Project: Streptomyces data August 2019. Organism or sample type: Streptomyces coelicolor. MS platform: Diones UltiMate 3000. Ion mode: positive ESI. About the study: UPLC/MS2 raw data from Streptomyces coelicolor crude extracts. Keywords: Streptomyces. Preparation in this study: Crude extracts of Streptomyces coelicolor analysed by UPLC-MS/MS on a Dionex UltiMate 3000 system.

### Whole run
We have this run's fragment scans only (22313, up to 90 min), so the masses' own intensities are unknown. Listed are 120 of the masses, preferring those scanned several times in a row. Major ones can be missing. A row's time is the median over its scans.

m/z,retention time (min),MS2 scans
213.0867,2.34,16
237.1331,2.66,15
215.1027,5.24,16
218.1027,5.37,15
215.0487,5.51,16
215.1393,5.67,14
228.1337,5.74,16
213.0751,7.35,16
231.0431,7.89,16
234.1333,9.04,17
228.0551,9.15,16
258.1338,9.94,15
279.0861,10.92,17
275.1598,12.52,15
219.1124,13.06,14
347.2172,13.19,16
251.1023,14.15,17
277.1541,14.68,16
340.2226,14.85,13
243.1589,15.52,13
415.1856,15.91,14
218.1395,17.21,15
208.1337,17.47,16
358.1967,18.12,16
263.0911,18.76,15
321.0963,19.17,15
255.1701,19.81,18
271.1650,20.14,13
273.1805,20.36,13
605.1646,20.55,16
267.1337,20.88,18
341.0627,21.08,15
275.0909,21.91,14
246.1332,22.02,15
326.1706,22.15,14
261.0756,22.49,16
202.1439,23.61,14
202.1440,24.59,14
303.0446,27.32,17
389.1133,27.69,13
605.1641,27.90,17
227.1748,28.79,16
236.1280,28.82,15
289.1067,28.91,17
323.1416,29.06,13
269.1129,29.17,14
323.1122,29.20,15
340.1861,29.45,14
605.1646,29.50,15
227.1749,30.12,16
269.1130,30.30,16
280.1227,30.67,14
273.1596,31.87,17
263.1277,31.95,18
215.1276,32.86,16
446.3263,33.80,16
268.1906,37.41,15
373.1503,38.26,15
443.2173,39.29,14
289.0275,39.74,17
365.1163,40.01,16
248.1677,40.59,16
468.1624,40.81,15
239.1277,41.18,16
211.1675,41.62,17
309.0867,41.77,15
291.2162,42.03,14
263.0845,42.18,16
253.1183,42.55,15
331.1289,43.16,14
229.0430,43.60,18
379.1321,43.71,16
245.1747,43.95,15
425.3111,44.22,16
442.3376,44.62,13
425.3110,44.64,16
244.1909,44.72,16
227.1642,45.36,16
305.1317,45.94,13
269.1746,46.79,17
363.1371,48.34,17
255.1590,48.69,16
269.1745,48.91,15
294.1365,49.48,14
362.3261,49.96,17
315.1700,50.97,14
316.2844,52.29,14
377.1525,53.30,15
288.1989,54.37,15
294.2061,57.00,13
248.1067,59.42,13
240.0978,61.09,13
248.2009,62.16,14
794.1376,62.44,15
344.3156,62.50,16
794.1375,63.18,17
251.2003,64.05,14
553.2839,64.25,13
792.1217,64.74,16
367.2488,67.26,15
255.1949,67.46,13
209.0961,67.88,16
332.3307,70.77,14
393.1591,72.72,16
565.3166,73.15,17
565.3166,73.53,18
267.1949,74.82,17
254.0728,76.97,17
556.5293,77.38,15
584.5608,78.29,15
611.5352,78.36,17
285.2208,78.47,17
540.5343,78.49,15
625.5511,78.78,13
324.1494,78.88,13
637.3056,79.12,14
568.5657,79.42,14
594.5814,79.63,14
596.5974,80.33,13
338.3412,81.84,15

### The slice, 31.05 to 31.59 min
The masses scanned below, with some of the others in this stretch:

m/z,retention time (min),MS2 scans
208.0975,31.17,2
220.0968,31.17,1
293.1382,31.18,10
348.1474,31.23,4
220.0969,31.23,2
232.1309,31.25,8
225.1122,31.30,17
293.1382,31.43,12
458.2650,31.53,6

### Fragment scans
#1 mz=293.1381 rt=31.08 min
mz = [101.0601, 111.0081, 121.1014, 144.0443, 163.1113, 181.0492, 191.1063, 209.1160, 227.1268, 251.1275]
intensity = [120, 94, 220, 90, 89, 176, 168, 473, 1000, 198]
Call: Ion C16H21O5+, likely [M+H]+ of C16H20O5; structure open.
Peak assignments: 251.1275 C14H19O4+ (loss of C2H2O); 227.1268 C12H19O4+ (loss of C4H2O); 209.1160 C12H17O3+ (loss of C4H4O2); 191.1063 C12H15O2+ (loss of C4H6O3); 181.0492 C9H9O4+ (loss of C7H12O); 163.1113 C11H15O+ (loss of C5H6O4); 121.1014 C9H13+ (loss of C7H8O5); 111.0081 C5H3O3+ (loss of C11H18O2); 101.0601 C5H9O2+ (loss of C11H12O3)

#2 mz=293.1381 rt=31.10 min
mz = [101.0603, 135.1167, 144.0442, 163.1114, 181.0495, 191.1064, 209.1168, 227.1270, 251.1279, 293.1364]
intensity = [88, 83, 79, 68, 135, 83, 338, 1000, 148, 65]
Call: Ion C16H21O5+, likely [M+H]+ of C16H20O5; structure open.
Peak assignments: 293.1364 C16H21O5+ (precursor); 251.1279 C14H19O4+ (loss of C2H2O); 227.1270 C12H19O4+ (loss of C4H2O); 209.1168 C12H17O3+ (loss of C4H4O2); 191.1064 C12H15O2+ (loss of C4H6O3); 181.0495 C9H9O4+ (loss of C7H12O); 163.1114 C11H15O+ (loss of C5H6O4); 135.1167 C10H15+ (loss of C6H6O5); 101.0603 C5H9O2+ (loss of C11H12O3)

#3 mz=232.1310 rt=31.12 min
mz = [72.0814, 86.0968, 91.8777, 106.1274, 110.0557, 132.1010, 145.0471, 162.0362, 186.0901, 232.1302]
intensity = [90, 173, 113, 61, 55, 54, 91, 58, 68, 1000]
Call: Ion C12H19NNaO2+, likely [M+Na]+ of C12H19NO2; structure open.

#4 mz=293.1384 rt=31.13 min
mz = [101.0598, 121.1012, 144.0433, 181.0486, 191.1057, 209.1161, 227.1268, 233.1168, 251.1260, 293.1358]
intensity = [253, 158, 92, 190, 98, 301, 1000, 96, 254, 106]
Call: Ion C16H21O5+, likely [M+H]+ of C16H20O5; structure open.
Peak assignments: 293.1358 C16H21O5+ (precursor); 251.1260 C14H19O4+ (loss of C2H2O); 233.1168 C14H17O3+ (loss of C2H4O2); 227.1268 C12H19O4+ (loss of C4H2O); 209.1161 C12H17O3+ (loss of C4H4O2); 191.1057 C12H15O2+ (loss of C4H6O3); 181.0486 C9H9O4+ (loss of C7H12O); 121.1012 C9H13+ (loss of C7H8O5); 101.0598 C5H9O2+ (loss of C11H12O3)

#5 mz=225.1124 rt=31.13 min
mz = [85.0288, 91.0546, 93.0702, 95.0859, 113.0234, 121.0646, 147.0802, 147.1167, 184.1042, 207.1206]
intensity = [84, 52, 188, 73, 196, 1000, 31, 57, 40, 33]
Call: A weak lead: FA 12:4;O2, C12H16O4, [M+H]+.
Peak assignments: 147.1167 C11H15+ (loss of CH2O4); 121.0646 C8H9O+ (loss of C4H8O3); 113.0234 C5H5O3+ (loss of C7H12O); 95.0859 C7H11+ (loss of C5H6O4); 93.0702 C7H9+ (loss of C5H8O4); 91.0546 C7H7+ (loss of C5H10O4); 85.0288 C4H5O2+ (loss of C8H12O2)

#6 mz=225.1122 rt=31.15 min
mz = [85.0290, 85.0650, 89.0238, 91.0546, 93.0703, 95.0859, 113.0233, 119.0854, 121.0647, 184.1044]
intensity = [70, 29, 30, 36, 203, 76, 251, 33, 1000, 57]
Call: A weak lead: FA 12:4;O2, C12H16O4, [M+H]+.
Peak assignments: 121.0647 C8H9O+ (loss of C4H8O3); 113.0233 C5H5O3+ (loss of C7H12O); 95.0859 C7H11+ (loss of C5H6O4); 93.0703 C7H9+ (loss of C5H8O4); 85.0290 C4H5O2+ (loss of C8H12O2)

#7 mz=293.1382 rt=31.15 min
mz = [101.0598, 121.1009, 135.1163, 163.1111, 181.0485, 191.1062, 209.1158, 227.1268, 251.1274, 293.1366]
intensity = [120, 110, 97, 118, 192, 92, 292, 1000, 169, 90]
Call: Ion C16H21O5+, likely [M+H]+ of C16H20O5; structure open.
Peak assignments: 293.1366 C16H21O5+ (precursor); 251.1274 C14H19O4+ (loss of C2H2O); 227.1268 C12H19O4+ (loss of C4H2O); 209.1158 C12H17O3+ (loss of C4H4O2); 191.1062 C12H15O2+ (loss of C4H6O3); 181.0485 C9H9O4+ (loss of C7H12O); 163.1111 C11H15O+ (loss of C5H6O4); 135.1163 C10H15+ (loss of C6H6O5); 121.1009 C9H13+ (loss of C7H8O5); 101.0598 C5H9O2+ (loss of C11H12O3)

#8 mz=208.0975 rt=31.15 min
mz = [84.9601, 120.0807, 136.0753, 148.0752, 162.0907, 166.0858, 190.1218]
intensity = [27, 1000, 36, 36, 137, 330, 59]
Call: Putatively N-acetylphenylalanine (C11H13NO3, [M+H]+): CC(=O)NC(Cc1ccccc1)C(=O)O.
Peak assignments: 166.0858 C9H12NO2+ (loss of C2H2O); 162.0907 C10H12NO+ (loss of CH2O2); 120.0807 C8H10N+ phenylalanine immonium

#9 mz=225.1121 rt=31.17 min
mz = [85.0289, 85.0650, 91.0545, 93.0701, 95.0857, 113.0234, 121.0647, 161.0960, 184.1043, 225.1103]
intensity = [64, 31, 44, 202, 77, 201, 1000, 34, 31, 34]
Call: A weak lead: FA 12:4;O2, C12H16O4, [M+H]+.
Peak assignments: 225.1103 C12H17O4+ (precursor); 121.0647 C8H9O+ (loss of C4H8O3); 113.0234 C5H5O3+ (loss of C7H12O); 95.0857 C7H11+ (loss of C5H6O4); 93.0701 C7H9+ (loss of C5H8O4); 91.0545 C7H7+ (loss of C5H10O4); 85.0289 C4H5O2+ (loss of C8H12O2)

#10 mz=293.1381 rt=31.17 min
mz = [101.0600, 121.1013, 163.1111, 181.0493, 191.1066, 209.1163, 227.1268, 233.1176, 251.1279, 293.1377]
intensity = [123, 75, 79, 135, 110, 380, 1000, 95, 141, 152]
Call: Ion C16H21O5+, likely [M+H]+ of C16H20O5; structure open.
Peak assignments: 293.1377 C16H21O5+ (precursor); 251.1279 C14H19O4+ (loss of C2H2O); 233.1176 C14H17O3+ (loss of C2H4O2); 227.1268 C12H19O4+ (loss of C4H2O); 209.1163 C12H17O3+ (loss of C4H4O2); 191.1066 C12H15O2+ (loss of C4H6O3); 181.0493 C9H9O4+ (loss of C7H12O); 163.1111 C11H15O+ (loss of C5H6O4); 121.1013 C9H13+ (loss of C7H8O5); 101.0600 C5H9O2+ (loss of C11H12O3)

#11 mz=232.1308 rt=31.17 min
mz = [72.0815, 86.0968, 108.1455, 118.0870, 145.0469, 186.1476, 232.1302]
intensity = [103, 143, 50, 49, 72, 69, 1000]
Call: Best ion formula, uncertain: C12H19NNaO2+. This scan alone may not settle the call.
Peak assignments: 232.1302 C12H19NNaO2+ (precursor); 86.0968 C5H12N+ (loss of C7H7NaO2); 72.0815 C4H10N+ (loss of C8H9NaO2)
Chance of each structure for C12H19NO2 [M+Na]+: N,N-Dimethylhomoveratrylamine, COc1ccc(CCN(C)C)cc1OC 26%; 3,4-Dimethoxymethamphetamine, CNC(C)Cc1ccc(OC)c(OC)c1 3%; not listed 71%

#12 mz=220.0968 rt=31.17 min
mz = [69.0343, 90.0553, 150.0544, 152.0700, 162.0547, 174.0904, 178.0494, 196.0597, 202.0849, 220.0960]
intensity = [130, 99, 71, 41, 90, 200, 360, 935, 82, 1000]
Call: Best ion formula, uncertain: C12H14NO3+.

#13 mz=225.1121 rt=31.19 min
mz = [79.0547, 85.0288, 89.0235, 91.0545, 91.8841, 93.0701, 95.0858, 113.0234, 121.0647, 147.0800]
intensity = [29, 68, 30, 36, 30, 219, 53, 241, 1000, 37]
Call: A weak lead: FA 12:4;O2, C12H16O4, [M+H]+.
Peak assignments: 121.0647 C8H9O+ (loss of C4H8O3); 113.0234 C5H5O3+ (loss of C7H12O); 95.0858 C7H11+ (loss of C5H6O4); 93.0701 C7H9+ (loss of C5H8O4); 85.0288 C4H5O2+ (loss of C8H12O2)

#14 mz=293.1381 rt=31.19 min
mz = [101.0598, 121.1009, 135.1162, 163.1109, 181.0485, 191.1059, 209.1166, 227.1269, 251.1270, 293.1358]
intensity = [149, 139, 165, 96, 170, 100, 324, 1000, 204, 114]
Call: Ion C16H21O5+, likely [M+H]+ of C16H20O5; structure open.
Peak assignments: 293.1358 C16H21O5+ (precursor); 251.1270 C14H19O4+ (loss of C2H2O); 227.1269 C12H19O4+ (loss of C4H2O); 209.1166 C12H17O3+ (loss of C4H4O2); 191.1059 C12H15O2+ (loss of C4H6O3); 181.0485 C9H9O4+ (loss of C7H12O); 163.1109 C11H15O+ (loss of C5H6O4); 135.1162 C10H15+ (loss of C6H6O5); 121.1009 C9H13+ (loss of C7H8O5); 101.0598 C5H9O2+ (loss of C11H12O3)

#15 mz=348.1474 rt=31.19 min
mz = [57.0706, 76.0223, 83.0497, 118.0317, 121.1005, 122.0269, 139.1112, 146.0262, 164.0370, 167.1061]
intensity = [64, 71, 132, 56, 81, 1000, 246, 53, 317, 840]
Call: Ion C15H26NO6S+, likely [M+H]+ of C15H25NO6S; structure open.
Peak assignments: 167.1061 C10H15O2+ (loss of C5H11NO4S); 164.0370 C5H10NO3S+ (loss of C10H16O3); 146.0262 C5H8NO2S+; 139.1112 C9H15O+; 122.0269 C3H8NO2S+; 121.1005 C9H13+; 118.0317 C4H8NOS+; 83.0497 C5H7O+; 76.0223 C2H6NS+; 57.0706 C4H9+

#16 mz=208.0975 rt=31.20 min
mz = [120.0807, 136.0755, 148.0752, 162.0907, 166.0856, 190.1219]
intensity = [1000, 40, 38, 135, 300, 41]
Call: [M+H]+, C11H13NO3, CC(=O)NC(Cc1ccccc1)C(=O)O, N-acetylphenylalanine [level 2].
Peak assignments: 166.0856 C9H12NO2+ (loss of C2H2O); 162.0907 C10H12NO+ (loss of CH2O2); 120.0807 C8H10N+ phenylalanine immonium

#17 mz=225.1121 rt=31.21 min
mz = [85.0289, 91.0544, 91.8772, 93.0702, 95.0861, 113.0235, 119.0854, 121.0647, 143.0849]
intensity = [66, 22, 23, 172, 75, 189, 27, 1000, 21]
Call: A weak lead: FA 12:4;O2, C12H16O4, [M+H]+.
Peak assignments: 121.0647 C8H9O+ (loss of C4H8O3); 113.0235 C5H5O3+ (loss of C7H12O); 95.0861 C7H11+ (loss of C5H6O4); 93.0702 C7H9+ (loss of C5H8O4); 85.0289 C4H5O2+ (loss of C8H12O2)

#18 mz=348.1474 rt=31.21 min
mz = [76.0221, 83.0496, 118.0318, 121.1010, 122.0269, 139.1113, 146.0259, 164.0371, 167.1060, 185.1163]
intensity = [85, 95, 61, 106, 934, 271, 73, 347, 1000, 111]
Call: Ion C15H26NO6S+, likely [M+H]+ of C15H25NO6S; structure open.
Peak assignments: 185.1163 C10H17O3+ (loss of C5H9NO3S); 167.1060 C10H15O2+ (loss of C5H11NO4S); 164.0371 C5H10NO3S+ (loss of C10H16O3); 146.0259 C5H8NO2S+; 139.1113 C9H15O+; 122.0269 C3H8NO2S+; 121.1010 C9H13+; 118.0318 C4H8NOS+; 83.0496 C5H7O+; 76.0221 C2H6NS+

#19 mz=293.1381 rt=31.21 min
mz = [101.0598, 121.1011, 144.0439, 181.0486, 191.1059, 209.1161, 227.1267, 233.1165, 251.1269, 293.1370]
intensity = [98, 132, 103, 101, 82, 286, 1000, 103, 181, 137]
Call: Ion C16H21O5+, likely [M+H]+ of C16H20O5; structure open.
Peak assignments: 293.1370 C16H21O5+ (precursor); 251.1269 C14H19O4+ (loss of C2H2O); 233.1165 C14H17O3+ (loss of C2H4O2); 227.1267 C12H19O4+ (loss of C4H2O); 209.1161 C12H17O3+ (loss of C4H4O2); 191.1059 C12H15O2+ (loss of C4H6O3); 181.0486 C9H9O4+ (loss of C7H12O); 121.1011 C9H13+ (loss of C7H8O5); 101.0598 C5H9O2+ (loss of C11H12O3)

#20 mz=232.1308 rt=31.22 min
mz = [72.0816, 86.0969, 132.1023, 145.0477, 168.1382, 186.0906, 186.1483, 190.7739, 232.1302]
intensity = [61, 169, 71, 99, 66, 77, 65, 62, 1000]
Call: Best ion formula, uncertain: C12H19NNaO2+. This scan alone may not settle the call.
Peak assignments: 232.1302 C12H19NNaO2+ (precursor); 168.1382 C10H18NO+ (loss of C2HNaO); 132.1023 C6H14NO2+ (loss of C6H5Na); 86.0969 C5H12N+ (loss of C7H7NaO2); 72.0816 C4H10N+ (loss of C8H9NaO2)
Chance of each structure for C12H19NO2 [M+Na]+: N,N-Dimethylhomoveratrylamine, COc1ccc(CCN(C)C)cc1OC 26%; 3,4-Dimethoxymethamphetamine, CNC(C)Cc1ccc(OC)c(OC)c1 3%; not listed 71%

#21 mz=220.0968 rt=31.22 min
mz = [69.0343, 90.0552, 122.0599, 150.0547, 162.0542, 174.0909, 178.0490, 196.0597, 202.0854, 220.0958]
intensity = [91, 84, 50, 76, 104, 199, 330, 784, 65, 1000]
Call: Best ion formula, uncertain: C12H14NO3+.
Peak assignments: 220.0958 C12H14NO3+ (precursor); 202.0854 C12H12NO2+ (loss of H2O); 178.0490 C9H8NO3+ (loss of C3H6); 174.0909 C11H12NO+ (loss of CH2O2); 162.0542 C9H8NO2+ (loss of C3H6O); 150.0547 C8H8NO2+ (loss of C4H6O); 122.0599 C7H8NO+ (loss of C5H6O2); 90.0552 C3H8NO2+ (loss of C9H6O); 69.0343 C4H5O+ (loss of C8H9NO2)

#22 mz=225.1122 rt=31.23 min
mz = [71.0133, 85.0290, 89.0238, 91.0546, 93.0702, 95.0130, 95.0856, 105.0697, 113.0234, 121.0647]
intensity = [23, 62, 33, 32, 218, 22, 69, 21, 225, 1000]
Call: A weak lead: FA 12:4;O2, C12H16O4, [M+H]+.
Peak assignments: 121.0647 C8H9O+ (loss of C4H8O3); 113.0234 C5H5O3+ (loss of C7H12O); 95.0856 C7H11+ (loss of C5H6O4); 93.0702 C7H9+ (loss of C5H8O4); 85.0290 C4H5O2+ (loss of C8H12O2)

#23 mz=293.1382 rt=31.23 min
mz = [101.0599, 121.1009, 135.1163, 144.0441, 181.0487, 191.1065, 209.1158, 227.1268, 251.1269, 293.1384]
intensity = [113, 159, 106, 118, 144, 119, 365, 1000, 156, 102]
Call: Ion C16H21O5+, likely [M+H]+ of C16H20O5; structure open.
Peak assignments: 293.1384 C16H21O5+ (precursor); 251.1269 C14H19O4+ (loss of C2H2O); 227.1268 C12H19O4+ (loss of C4H2O); 209.1158 C12H17O3+ (loss of C4H4O2); 191.1065 C12H15O2+ (loss of C4H6O3); 181.0487 C9H9O4+ (loss of C7H12O); 135.1163 C10H15+ (loss of C6H6O5); 121.1009 C9H13+ (loss of C7H8O5); 101.0599 C5H9O2+ (loss of C11H12O3)

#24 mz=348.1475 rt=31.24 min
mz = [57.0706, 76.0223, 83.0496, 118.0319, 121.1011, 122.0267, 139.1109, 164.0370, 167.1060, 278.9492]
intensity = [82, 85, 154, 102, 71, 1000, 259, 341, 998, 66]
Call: Ion C15H26NO6S+, likely [M+H]+ of C15H25NO6S; structure open. Likely class: Carboxylic acids and derivatives.
Peak assignments: 167.1060 C10H15O2+ (loss of C5H11NO4S); 164.0370 C5H10NO3S+ (loss of C10H16O3); 139.1109 C9H15O+; 122.0267 C3H8NO2S+; 121.1011 C9H13+; 118.0319 C4H8NOS+; 83.0496 C5H7O+; 76.0223 C2H6NS+; 57.0706 C4H9+

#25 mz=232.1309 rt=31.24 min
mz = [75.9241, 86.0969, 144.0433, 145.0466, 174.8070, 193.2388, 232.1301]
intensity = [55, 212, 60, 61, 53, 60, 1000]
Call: Best ion formula, uncertain: C12H19NNaO2+. This scan alone may not settle the call.

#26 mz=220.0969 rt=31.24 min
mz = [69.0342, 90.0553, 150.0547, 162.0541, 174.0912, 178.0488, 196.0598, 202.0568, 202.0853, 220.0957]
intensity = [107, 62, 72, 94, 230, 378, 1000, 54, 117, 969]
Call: Best ion formula, uncertain: C12H14NO3+.

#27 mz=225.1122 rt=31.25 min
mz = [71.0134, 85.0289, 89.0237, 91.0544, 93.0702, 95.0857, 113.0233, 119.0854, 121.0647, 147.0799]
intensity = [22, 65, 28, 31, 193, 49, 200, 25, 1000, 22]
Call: A weak lead: FA 12:4;O2, C12H16O4, [M+H]+.
Peak assignments: 121.0647 C8H9O+ (loss of C4H8O3); 113.0233 C5H5O3+ (loss of C7H12O); 95.0857 C7H11+ (loss of C5H6O4); 93.0702 C7H9+ (loss of C5H8O4); 85.0289 C4H5O2+ (loss of C8H12O2)

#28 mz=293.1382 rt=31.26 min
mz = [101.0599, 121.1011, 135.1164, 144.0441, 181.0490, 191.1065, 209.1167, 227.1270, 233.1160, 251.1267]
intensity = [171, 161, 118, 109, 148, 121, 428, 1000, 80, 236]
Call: Ion C16H21O5+, likely [M+H]+ of C16H20O5; structure open.
Peak assignments: 251.1267 C14H19O4+ (loss of C2H2O); 233.1160 C14H17O3+ (loss of C2H4O2); 227.1270 C12H19O4+ (loss of C4H2O); 209.1167 C12H17O3+ (loss of C4H4O2); 191.1065 C12H15O2+ (loss of C4H6O3); 181.0490 C9H9O4+ (loss of C7H12O); 135.1164 C10H15+ (loss of C6H6O5); 121.1011 C9H13+ (loss of C7H8O5); 101.0599 C5H9O2+ (loss of C11H12O3)

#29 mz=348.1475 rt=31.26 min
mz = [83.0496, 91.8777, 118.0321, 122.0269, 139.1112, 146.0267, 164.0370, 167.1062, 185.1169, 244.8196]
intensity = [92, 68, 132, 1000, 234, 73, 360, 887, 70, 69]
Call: Ion C15H26NO6S+, likely [M+H]+ of C15H25NO6S; structure open.
Peak assignments: 185.1169 C10H17O3+ (loss of C5H9NO3S); 167.1062 C10H15O2+ (loss of C5H11NO4S); 164.0370 C5H10NO3S+ (loss of C10H16O3); 146.0267 C5H8NO2S+; 139.1112 C9H15O+; 122.0269 C3H8NO2S+; 118.0321 C4H8NOS+; 83.0496 C5H7O+

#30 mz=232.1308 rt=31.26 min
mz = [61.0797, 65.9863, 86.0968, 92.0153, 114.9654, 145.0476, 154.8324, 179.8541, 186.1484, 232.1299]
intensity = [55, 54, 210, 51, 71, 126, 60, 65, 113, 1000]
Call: Best ion formula, uncertain: C12H19NNaO2+. This scan alone may not settle the call.

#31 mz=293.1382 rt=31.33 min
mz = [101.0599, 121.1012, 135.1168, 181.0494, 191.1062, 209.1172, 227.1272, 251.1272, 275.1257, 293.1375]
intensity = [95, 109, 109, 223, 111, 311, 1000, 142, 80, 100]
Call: Ion C16H21O5+, likely [M+H]+ of C16H20O5; structure open.
Peak assignments: 293.1375 C16H21O5+ (precursor); 275.1257 C16H19O4+ (loss of H2O); 251.1272 C14H19O4+ (loss of C2H2O); 227.1272 C12H19O4+ (loss of C4H2O); 209.1172 C12H17O3+ (loss of C4H4O2); 191.1062 C12H15O2+ (loss of C4H6O3); 181.0494 C9H9O4+ (loss of C7H12O); 135.1168 C10H15+ (loss of C6H6O5); 121.1012 C9H13+ (loss of C7H8O5); 101.0599 C5H9O2+ (loss of C11H12O3)

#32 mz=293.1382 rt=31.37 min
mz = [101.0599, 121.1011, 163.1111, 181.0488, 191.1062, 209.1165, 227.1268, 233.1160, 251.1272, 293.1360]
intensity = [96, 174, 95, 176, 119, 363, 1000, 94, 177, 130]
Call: Ion C16H21O5+, likely [M+H]+ of C16H20O5; structure open.
Peak assignments: 293.1360 C16H21O5+ (precursor); 251.1272 C14H19O4+ (loss of C2H2O); 233.1160 C14H17O3+ (loss of C2H4O2); 227.1268 C12H19O4+ (loss of C4H2O); 209.1165 C12H17O3+ (loss of C4H4O2); 191.1062 C12H15O2+ (loss of C4H6O3); 181.0488 C9H9O4+ (loss of C7H12O); 163.1111 C11H15O+ (loss of C5H6O4); 121.1011 C9H13+ (loss of C7H8O5); 101.0599 C5H9O2+ (loss of C11H12O3)

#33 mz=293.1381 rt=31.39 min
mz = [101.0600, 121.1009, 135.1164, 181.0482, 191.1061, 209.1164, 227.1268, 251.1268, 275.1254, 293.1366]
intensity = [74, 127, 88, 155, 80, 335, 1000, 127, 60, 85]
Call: Ion C16H21O5+, likely [M+H]+ of C16H20O5; structure open.
Peak assignments: 293.1366 C16H21O5+ (precursor); 275.1254 C16H19O4+ (loss of H2O); 251.1268 C14H19O4+ (loss of C2H2O); 227.1268 C12H19O4+ (loss of C4H2O); 209.1164 C12H17O3+ (loss of C4H4O2); 191.1061 C12H15O2+ (loss of C4H6O3); 181.0482 C9H9O4+ (loss of C7H12O); 135.1164 C10H15+ (loss of C6H6O5); 121.1009 C9H13+ (loss of C7H8O5); 101.0600 C5H9O2+ (loss of C11H12O3)

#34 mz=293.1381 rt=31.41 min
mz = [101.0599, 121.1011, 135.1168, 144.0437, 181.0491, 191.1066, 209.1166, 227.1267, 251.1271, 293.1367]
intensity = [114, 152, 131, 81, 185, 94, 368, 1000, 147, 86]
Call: Ion C16H21O5+, likely [M+H]+ of C16H20O5; structure open.
Peak assignments: 293.1367 C16H21O5+ (precursor); 251.1271 C14H19O4+ (loss of C2H2O); 227.1267 C12H19O4+ (loss of C4H2O); 209.1166 C12H17O3+ (loss of C4H4O2); 191.1066 C12H15O2+ (loss of C4H6O3); 181.0491 C9H9O4+ (loss of C7H12O); 135.1168 C10H15+ (loss of C6H6O5); 121.1011 C9H13+ (loss of C7H8O5); 101.0599 C5H9O2+ (loss of C11H12O3)

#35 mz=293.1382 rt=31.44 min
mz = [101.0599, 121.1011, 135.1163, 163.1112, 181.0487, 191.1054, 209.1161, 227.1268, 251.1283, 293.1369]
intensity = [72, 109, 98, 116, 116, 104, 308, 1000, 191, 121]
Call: Ion C16H21O5+, likely [M+H]+ of C16H20O5; structure open.
Peak assignments: 293.1369 C16H21O5+ (precursor); 251.1283 C14H19O4+ (loss of C2H2O); 227.1268 C12H19O4+ (loss of C4H2O); 209.1161 C12H17O3+ (loss of C4H4O2); 191.1054 C12H15O2+ (loss of C4H6O3); 181.0487 C9H9O4+ (loss of C7H12O); 163.1112 C11H15O+ (loss of C5H6O4); 135.1163 C10H15+ (loss of C6H6O5); 121.1011 C9H13+ (loss of C7H8O5); 101.0599 C5H9O2+ (loss of C11H12O3)

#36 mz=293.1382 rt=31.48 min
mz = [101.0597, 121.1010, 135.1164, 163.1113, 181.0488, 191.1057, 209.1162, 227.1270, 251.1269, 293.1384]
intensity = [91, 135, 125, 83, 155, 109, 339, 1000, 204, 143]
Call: Ion C16H21O5+, likely [M+H]+ of C16H20O5; structure open.
Peak assignments: 293.1384 C16H21O5+ (precursor); 251.1269 C14H19O4+ (loss of C2H2O); 227.1270 C12H19O4+ (loss of C4H2O); 209.1162 C12H17O3+ (loss of C4H4O2); 191.1057 C12H15O2+ (loss of C4H6O3); 181.0488 C9H9O4+ (loss of C7H12O); 163.1113 C11H15O+ (loss of C5H6O4); 135.1164 C10H15+ (loss of C6H6O5); 121.1010 C9H13+ (loss of C7H8O5); 101.0597 C5H9O2+ (loss of C11H12O3)

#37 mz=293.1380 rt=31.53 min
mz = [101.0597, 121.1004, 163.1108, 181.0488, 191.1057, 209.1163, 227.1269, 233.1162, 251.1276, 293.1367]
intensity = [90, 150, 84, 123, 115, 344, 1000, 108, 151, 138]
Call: Ion C16H21O5+, likely [M+H]+ of C16H20O5; structure open.
Peak assignments: 293.1367 C16H21O5+ (precursor); 251.1276 C14H19O4+ (loss of C2H2O); 233.1162 C14H17O3+ (loss of C2H4O2); 227.1269 C12H19O4+ (loss of C4H2O); 209.1163 C12H17O3+ (loss of C4H4O2); 191.1057 C12H15O2+ (loss of C4H6O3); 181.0488 C9H9O4+ (loss of C7H12O); 163.1108 C11H15O+ (loss of C5H6O4); 121.1004 C9H13+ (loss of C7H8O5); 101.0597 C5H9O2+ (loss of C11H12O3)

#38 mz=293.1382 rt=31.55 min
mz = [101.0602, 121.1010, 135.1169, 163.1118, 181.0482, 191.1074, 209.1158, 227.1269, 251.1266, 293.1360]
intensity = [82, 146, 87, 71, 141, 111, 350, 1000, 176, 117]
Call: Ion C16H21O5+, likely [M+H]+ of C16H20O5; structure open.
Peak assignments: 293.1360 C16H21O5+ (precursor); 251.1266 C14H19O4+ (loss of C2H2O); 227.1269 C12H19O4+ (loss of C4H2O); 209.1158 C12H17O3+ (loss of C4H4O2); 181.0482 C9H9O4+ (loss of C7H12O); 163.1118 C11H15O+ (loss of C5H6O4); 135.1169 C10H15+ (loss of C6H6O5); 121.1010 C9H13+ (loss of C7H8O5); 101.0602 C5H9O2+ (loss of C11H12O3)

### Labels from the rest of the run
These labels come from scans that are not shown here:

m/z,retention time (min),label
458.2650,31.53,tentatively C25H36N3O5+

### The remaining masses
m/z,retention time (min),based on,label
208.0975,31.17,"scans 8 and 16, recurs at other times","putatively N-acetylphenylalanine, C11H13NO3 [M+H]+ (perhaps background, or a peak's tail)"
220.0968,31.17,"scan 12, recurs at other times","tentatively C12H14NO3+ (perhaps background, or a peak's tail)"
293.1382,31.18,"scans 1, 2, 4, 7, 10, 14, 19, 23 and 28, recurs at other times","probably C16H20O5 [M+H]+ (perhaps background, or a peak's tail)"
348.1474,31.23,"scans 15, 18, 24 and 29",probably C15H25NO6S [M+H]+
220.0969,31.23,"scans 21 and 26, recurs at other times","tentatively C12H14NO3+ (perhaps background, or a peak's tail)"
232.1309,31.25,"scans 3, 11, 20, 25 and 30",probably C12H19NO2 [M+Na]+
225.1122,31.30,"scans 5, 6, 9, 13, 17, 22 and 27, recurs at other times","tentatively FA 12:4;O2, C12H16O4 [M+H]+ (perhaps background, or a peak's tail)"
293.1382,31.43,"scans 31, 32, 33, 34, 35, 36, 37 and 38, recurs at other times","probably C16H20O5 [M+H]+ (perhaps background, or a peak's tail)"